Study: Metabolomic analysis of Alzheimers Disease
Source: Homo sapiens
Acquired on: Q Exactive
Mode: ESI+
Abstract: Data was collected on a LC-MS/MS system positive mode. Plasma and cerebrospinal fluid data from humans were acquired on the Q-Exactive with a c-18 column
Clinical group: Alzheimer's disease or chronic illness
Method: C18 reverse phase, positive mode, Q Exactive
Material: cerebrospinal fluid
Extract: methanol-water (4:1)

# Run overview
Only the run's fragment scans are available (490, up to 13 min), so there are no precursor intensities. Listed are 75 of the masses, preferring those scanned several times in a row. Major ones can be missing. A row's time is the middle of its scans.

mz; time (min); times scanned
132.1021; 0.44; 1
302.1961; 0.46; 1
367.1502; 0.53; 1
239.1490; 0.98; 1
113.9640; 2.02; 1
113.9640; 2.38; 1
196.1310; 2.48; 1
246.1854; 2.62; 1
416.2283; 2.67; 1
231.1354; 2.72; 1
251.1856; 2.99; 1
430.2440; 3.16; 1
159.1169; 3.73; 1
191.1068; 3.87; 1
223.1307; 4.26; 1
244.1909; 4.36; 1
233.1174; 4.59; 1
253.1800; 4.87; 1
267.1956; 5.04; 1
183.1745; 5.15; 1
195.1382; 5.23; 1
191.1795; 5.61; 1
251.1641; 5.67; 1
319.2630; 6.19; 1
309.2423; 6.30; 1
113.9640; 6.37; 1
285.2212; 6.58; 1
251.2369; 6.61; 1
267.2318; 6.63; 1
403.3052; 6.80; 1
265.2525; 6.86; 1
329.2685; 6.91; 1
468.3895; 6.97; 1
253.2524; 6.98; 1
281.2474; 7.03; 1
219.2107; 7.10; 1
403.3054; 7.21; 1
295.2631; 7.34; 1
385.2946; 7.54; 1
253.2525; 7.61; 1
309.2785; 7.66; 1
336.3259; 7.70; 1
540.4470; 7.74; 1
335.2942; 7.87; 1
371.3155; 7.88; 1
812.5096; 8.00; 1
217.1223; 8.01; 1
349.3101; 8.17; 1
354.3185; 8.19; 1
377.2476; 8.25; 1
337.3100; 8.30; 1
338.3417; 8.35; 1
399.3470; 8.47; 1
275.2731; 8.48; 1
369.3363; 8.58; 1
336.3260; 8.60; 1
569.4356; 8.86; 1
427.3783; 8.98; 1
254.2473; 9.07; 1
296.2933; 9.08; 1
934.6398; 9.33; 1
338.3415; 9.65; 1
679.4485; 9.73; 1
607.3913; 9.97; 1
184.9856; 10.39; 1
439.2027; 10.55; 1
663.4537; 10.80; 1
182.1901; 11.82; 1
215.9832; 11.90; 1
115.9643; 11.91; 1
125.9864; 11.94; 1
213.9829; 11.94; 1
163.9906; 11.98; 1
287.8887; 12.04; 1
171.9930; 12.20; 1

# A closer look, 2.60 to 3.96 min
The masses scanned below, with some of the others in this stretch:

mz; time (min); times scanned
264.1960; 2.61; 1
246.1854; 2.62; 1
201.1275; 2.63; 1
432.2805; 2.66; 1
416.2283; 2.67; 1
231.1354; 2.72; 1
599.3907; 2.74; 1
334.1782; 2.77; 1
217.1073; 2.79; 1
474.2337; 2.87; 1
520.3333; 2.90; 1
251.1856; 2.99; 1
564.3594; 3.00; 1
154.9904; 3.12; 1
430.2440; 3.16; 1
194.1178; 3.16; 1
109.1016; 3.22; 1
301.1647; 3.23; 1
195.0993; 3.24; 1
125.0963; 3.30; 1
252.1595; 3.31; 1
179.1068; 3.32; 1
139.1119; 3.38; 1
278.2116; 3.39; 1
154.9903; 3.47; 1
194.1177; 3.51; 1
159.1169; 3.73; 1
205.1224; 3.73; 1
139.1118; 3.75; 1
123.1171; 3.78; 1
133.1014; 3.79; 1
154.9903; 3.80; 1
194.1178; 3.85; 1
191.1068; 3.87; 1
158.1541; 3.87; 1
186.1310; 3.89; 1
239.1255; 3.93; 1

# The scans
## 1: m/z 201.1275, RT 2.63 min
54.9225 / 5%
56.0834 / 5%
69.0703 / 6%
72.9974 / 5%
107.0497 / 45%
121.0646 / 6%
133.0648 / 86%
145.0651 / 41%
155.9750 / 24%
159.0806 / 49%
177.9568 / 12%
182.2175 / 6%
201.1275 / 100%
The ion is C14H17O+.
Peaks:
  201.1275 precursor
  159.0806 C11H11O+ (C3H6 lost)
  145.0651 C10H9O+ (C4H8 lost)
  133.0648 C9H9O+ (C5H8 lost)
  121.0646 C8H9O+ (C6H8 lost)
  107.0497 C7H7O+ (C7H10 lost)
  69.0703 C5H9+

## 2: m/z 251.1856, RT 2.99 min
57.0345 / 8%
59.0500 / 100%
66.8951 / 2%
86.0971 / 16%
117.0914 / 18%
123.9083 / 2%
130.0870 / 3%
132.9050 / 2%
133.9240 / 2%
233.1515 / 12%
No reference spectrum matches. No confident formula. By mass alone: 117.0914 C6H13O2+, 86.0971 C5H12N+, 59.0500 C3H7O+.

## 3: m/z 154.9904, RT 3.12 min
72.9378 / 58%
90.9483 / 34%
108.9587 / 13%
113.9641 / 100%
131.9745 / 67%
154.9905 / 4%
Reads as inorganic or metal-containing ion.

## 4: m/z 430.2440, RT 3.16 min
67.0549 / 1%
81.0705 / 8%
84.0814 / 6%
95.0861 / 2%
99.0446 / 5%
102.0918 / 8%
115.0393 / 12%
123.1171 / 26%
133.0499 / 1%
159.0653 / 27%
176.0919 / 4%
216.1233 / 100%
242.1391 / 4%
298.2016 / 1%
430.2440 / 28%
[M+H]+ of C21H35NO8, probably COC(=O)CCC(=O)OCCN1C(C)(C)CC(OC(=O)CCC(=O)OC)CC1(C)C.
Structure candidates for C21H35NO8 [M+H]+, most likely first:
  COC(=O)CCC(=O)OCCN1C(C)(C)CC(OC(=O)CCC(=O)OC)CC1(C)C (0.78)
  something else (0.22)
Peaks:
  430.2440 precursor
  242.1391 C12H20NO4+
  216.1233 C10H18NO4+
  176.0919 C7H14NO4+
  159.0653 C7H11O4+ from *CCOC(=O)CCC(=O)OC
  123.1171 C9H15+
  115.0393 C5H7O3+ from *C(=O)CCC(=O)OC
  102.0918 C5H12NO+
  99.0446 C5H7O2+
  84.0814 C5H10N+ tetrahydropyridinium (piperidine type)
  81.0705 C6H9+

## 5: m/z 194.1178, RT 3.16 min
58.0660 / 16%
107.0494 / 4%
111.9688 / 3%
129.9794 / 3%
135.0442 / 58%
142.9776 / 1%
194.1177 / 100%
Tentatively (4-carboxyphenyl)methyl-trimethylazanium, C[N+](C)(C)Cc1ccc(C(=O)O)cc1 (C11H16NO2, [M]+).
Structure candidates for C11H16NO2 [M]+, most likely first:
  (4-carboxyphenyl)methyl-trimethylazanium, C[N+](C)(C)Cc1ccc(C(=O)O)cc1 (0.58)
  (3-carboxyphenyl)methyl-trimethylazanium, C[N+](C)(C)Cc1cccc(C(=O)O)c1 (0.06)
  something else (0.36)
Peaks:
  194.1177 precursor
  135.0442 C8H7O2+ (C3H9N lost)
  107.0494 C7H7O+ (C4H9NO lost)
  58.0660 C3H8N+

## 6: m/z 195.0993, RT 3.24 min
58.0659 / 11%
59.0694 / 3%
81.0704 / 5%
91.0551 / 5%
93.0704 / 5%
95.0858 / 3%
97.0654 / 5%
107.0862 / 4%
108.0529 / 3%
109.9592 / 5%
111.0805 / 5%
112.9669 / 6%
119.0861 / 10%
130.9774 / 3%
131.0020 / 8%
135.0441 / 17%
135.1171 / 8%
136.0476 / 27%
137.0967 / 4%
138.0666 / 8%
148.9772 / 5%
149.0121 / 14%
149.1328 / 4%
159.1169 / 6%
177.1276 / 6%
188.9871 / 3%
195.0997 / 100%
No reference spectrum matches. No confident formula. By mass alone: 138.0666 C6H8N3O+, 97.0654 C6H9O+, 95.0858 C7H11+, 81.0704 C6H9+, 58.0659 C3H8N+.

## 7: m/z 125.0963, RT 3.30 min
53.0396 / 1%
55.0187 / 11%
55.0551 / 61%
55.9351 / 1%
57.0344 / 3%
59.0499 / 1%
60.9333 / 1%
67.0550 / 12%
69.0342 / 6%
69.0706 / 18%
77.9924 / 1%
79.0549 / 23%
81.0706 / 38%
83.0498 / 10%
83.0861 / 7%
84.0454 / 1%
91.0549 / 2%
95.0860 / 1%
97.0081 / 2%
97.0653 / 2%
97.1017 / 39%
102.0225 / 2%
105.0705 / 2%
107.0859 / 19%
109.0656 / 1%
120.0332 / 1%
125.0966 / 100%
Likely formula C8H12O ([M+H]+, ion C8H13O+).
Peaks:
  125.0966 precursor
  107.0859 C8H11+ (H2O lost)
  97.1017 C7H13+ (CO lost)
  91.0549 C7H7+
  83.0861 C6H11+ (C2H2O lost)
  83.0498 C5H7O+ (C3H6 lost)
  81.0706 C6H9+ (C2H4O lost)
  79.0549 C6H7+ (C2H6O lost)
  69.0706 C5H9+ (C3H4O lost)
  69.0342 C4H5O+ (C4H8 lost)
  67.0550 C5H7+ (C3H6O lost)
  57.0344 C3H5O+ (C5H8 lost)
  55.0551 C4H7+ (C4H6O lost)
  55.0187 C3H3O+ (C5H10 lost)

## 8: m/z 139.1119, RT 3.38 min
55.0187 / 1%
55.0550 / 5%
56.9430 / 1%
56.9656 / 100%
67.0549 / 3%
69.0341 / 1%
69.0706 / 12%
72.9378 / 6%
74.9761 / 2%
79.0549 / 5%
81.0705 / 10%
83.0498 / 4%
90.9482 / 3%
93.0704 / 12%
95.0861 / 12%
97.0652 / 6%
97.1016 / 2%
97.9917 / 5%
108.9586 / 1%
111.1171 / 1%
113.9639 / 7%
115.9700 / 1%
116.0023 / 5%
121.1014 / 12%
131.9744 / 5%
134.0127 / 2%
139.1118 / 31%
The ion is C9H15O+. Some main peaks are unassigned, so the spectrum may be mixed.

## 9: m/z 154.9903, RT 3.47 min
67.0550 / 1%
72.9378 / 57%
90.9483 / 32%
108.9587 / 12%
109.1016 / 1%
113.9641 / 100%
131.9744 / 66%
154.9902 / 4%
Reads as inorganic or metal-containing ion.

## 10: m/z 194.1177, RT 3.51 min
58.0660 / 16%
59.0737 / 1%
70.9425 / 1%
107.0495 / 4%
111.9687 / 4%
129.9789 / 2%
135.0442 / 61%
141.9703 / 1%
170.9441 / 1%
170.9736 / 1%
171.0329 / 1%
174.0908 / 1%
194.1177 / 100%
Tentatively (4-carboxyphenyl)methyl-trimethylazanium, C[N+](C)(C)Cc1ccc(C(=O)O)cc1 (C11H16NO2, [M]+).
Structure candidates for C11H16NO2 [M]+, most likely first:
  (4-carboxyphenyl)methyl-trimethylazanium, C[N+](C)(C)Cc1ccc(C(=O)O)cc1 (0.58)
  (3-carboxyphenyl)methyl-trimethylazanium, C[N+](C)(C)Cc1cccc(C(=O)O)c1 (0.06)
  something else (0.36)
Peaks:
  194.1177 precursor
  135.0442 C8H7O2+ (C3H9N lost)
  107.0495 C7H7O+ (C4H9NO lost)
  58.0660 C3H8N+

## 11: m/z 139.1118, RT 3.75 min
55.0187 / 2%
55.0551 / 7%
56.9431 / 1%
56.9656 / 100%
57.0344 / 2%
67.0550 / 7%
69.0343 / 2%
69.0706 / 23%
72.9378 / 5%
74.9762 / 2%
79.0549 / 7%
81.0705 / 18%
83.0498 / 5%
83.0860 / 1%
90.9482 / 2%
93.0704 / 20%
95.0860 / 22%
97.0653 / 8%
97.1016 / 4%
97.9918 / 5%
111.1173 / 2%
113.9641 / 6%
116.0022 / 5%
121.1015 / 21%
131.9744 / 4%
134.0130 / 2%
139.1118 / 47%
The ion is C9H15O+.
Structure candidates, most likely first:
  Trans,cis-2,6-Nonadienal, CCC=CCCC=CC=O as [M+H]+ (0.10)
  4-Hydroxynonenal, CCCCCC(O)C=CC=O as [M+H-H2O]+ (0.05)
  2-prop-2-enylcyclohexan-1-one, C=CCC1CCCCC1=O as [M+H]+ (0.03)
  something else (0.82)
Peaks:
  139.1118 precursor
  121.1015 C9H13+ (H2O lost)
  97.0653 C6H9O+ (C3H6 lost)
  95.0860 C7H11+ (C2H4O lost)
  93.0704 C7H9+ (C2H6O lost)
  83.0498 C5H7O+ (C4H8 lost)
  81.0705 C6H9+ (C3H6O lost)
  79.0549 C6H7+ (C3H8O lost)
  69.0706 C5H9+ (C4H6O lost)
  67.0550 C5H7+ (C4H8O lost)
  55.0551 C4H7+ (C5H8O lost)

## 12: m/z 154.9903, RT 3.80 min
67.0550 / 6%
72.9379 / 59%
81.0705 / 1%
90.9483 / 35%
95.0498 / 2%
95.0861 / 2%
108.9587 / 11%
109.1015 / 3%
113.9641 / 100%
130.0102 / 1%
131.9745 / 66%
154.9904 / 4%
Reads as inorganic or metal-containing ion.

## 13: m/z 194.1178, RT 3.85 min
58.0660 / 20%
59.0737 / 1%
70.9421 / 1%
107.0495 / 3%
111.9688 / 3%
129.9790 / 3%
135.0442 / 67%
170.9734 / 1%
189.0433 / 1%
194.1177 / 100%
Tentatively (4-carboxyphenyl)methyl-trimethylazanium, C[N+](C)(C)Cc1ccc(C(=O)O)cc1 (C11H16NO2, [M]+).
Structure candidates for C11H16NO2 [M]+, most likely first:
  (4-carboxyphenyl)methyl-trimethylazanium, C[N+](C)(C)Cc1ccc(C(=O)O)cc1 (0.58)
  (3-carboxyphenyl)methyl-trimethylazanium, C[N+](C)(C)Cc1cccc(C(=O)O)c1 (0.06)
  something else (0.36)
Peaks:
  194.1177 precursor
  135.0442 C8H7O2+ (C3H9N lost)
  107.0495 C7H7O+ (C4H9NO lost)
  58.0660 C3H8N+

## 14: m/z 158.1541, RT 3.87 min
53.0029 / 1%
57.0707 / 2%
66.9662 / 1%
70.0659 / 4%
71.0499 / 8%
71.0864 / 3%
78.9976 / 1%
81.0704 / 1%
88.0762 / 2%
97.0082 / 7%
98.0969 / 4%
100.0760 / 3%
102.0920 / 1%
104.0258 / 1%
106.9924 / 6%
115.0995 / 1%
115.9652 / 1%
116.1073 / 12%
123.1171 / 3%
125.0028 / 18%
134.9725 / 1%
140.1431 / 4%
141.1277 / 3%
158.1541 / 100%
Likely formula C9H19NO ([M+H]+, ion C9H20NO+).
Peaks:
  158.1541 precursor
  141.1277 C9H17O+ (NH3 lost)
  140.1431 C9H18N+ (H2O lost)
  123.1171 C9H15+ (H2O + NH3 lost)
  116.1073 C6H14NO+ (C3H6 lost)
  102.0920 C5H12NO+ (C4H8 lost)
  100.0760 C5H10NO+ (C4H10 lost)
  98.0969 C6H12N+ (C3H8O lost)
  88.0762 C4H10NO+ (C5H10 lost)
  81.0704 C6H9+
  71.0864 C5H11+ (C4H9NO lost)
  71.0499 C4H7O+ (C5H13N lost)
  70.0659 C4H8N+ (C5H12O lost)
  57.0707 C4H9+

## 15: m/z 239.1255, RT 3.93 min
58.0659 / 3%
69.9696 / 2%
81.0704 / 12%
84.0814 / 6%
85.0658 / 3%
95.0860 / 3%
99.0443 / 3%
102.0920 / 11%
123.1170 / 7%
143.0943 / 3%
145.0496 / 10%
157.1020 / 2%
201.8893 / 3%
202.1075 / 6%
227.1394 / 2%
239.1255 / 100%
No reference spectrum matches. No confident formula. By mass alone: 123.1170 C9H15+, 102.0920 C5H12NO+, 99.0443 C5H7O2+, 95.0860 C7H11+, 84.0814 C5H10N+, 81.0704 C6H9+, 58.0659 C3H8N+.

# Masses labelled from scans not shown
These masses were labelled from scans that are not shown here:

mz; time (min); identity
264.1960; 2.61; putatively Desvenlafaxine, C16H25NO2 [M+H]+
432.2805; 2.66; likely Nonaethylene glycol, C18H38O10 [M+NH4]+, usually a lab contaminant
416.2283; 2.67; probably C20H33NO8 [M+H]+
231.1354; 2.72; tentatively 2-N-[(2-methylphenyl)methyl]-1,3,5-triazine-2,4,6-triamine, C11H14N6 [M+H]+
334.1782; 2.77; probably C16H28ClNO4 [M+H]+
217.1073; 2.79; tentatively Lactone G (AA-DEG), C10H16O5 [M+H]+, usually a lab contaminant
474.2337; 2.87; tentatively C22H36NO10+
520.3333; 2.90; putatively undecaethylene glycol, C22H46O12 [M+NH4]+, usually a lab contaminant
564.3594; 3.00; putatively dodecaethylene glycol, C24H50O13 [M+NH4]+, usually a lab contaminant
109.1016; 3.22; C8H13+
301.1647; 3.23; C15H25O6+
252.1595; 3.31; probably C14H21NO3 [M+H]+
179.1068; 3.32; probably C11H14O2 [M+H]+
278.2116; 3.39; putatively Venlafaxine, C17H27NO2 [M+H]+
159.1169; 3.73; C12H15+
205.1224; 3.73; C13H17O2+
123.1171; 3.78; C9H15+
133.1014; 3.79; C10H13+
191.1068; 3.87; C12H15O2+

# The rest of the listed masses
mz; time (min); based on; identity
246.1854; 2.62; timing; probably [M+H-H2O]+ of the molecule that gives 264.1960 (putatively Desvenlafaxine)
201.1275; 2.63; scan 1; C14H17O+
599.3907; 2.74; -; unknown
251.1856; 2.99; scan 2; unknown
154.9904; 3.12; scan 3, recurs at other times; probably an inorganic or metal-containing ion (perhaps background, or a peak's tail)
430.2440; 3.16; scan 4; likely COC(=O)CCC(=O)OCCN1C(C)(C)CC(OC(=O)CCC(=O)OC)CC1(C)C, C21H35NO8 [M+H]+, usually a lab contaminant
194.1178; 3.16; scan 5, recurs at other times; tentatively (4-carboxyphenyl)methyl-trimethylazanium, C11H16NO2 [M]+, usually a lab contaminant (perhaps background, or a peak's tail)
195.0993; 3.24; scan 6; unknown
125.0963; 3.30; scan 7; probably C8H12O [M+H]+
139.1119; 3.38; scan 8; probably C9H15O+ (the spectrum may be mixed)
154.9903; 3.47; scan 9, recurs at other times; probably an inorganic or metal-containing ion (perhaps background, or a peak's tail)
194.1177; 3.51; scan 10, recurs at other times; tentatively (4-carboxyphenyl)methyl-trimethylazanium, C11H16NO2 [M]+, usually a lab contaminant (perhaps background, or a peak's tail)
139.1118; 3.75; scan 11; C9H15O+
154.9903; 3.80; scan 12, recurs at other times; probably an inorganic or metal-containing ion (perhaps background, or a peak's tail)
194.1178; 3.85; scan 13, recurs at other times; tentatively (4-carboxyphenyl)methyl-trimethylazanium, C11H16NO2 [M]+, usually a lab contaminant (perhaps background, or a peak's tail)
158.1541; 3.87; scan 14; probably C9H19NO [M+H]+
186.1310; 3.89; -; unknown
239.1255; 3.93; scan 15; unknown

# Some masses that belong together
- At 2.61 min, 2 masses probably come from one molecule, putatively Desvenlafaxine (C16H25NO2): 264.1960 [M+H]+ and 246.1854 [M+H-H2O]+.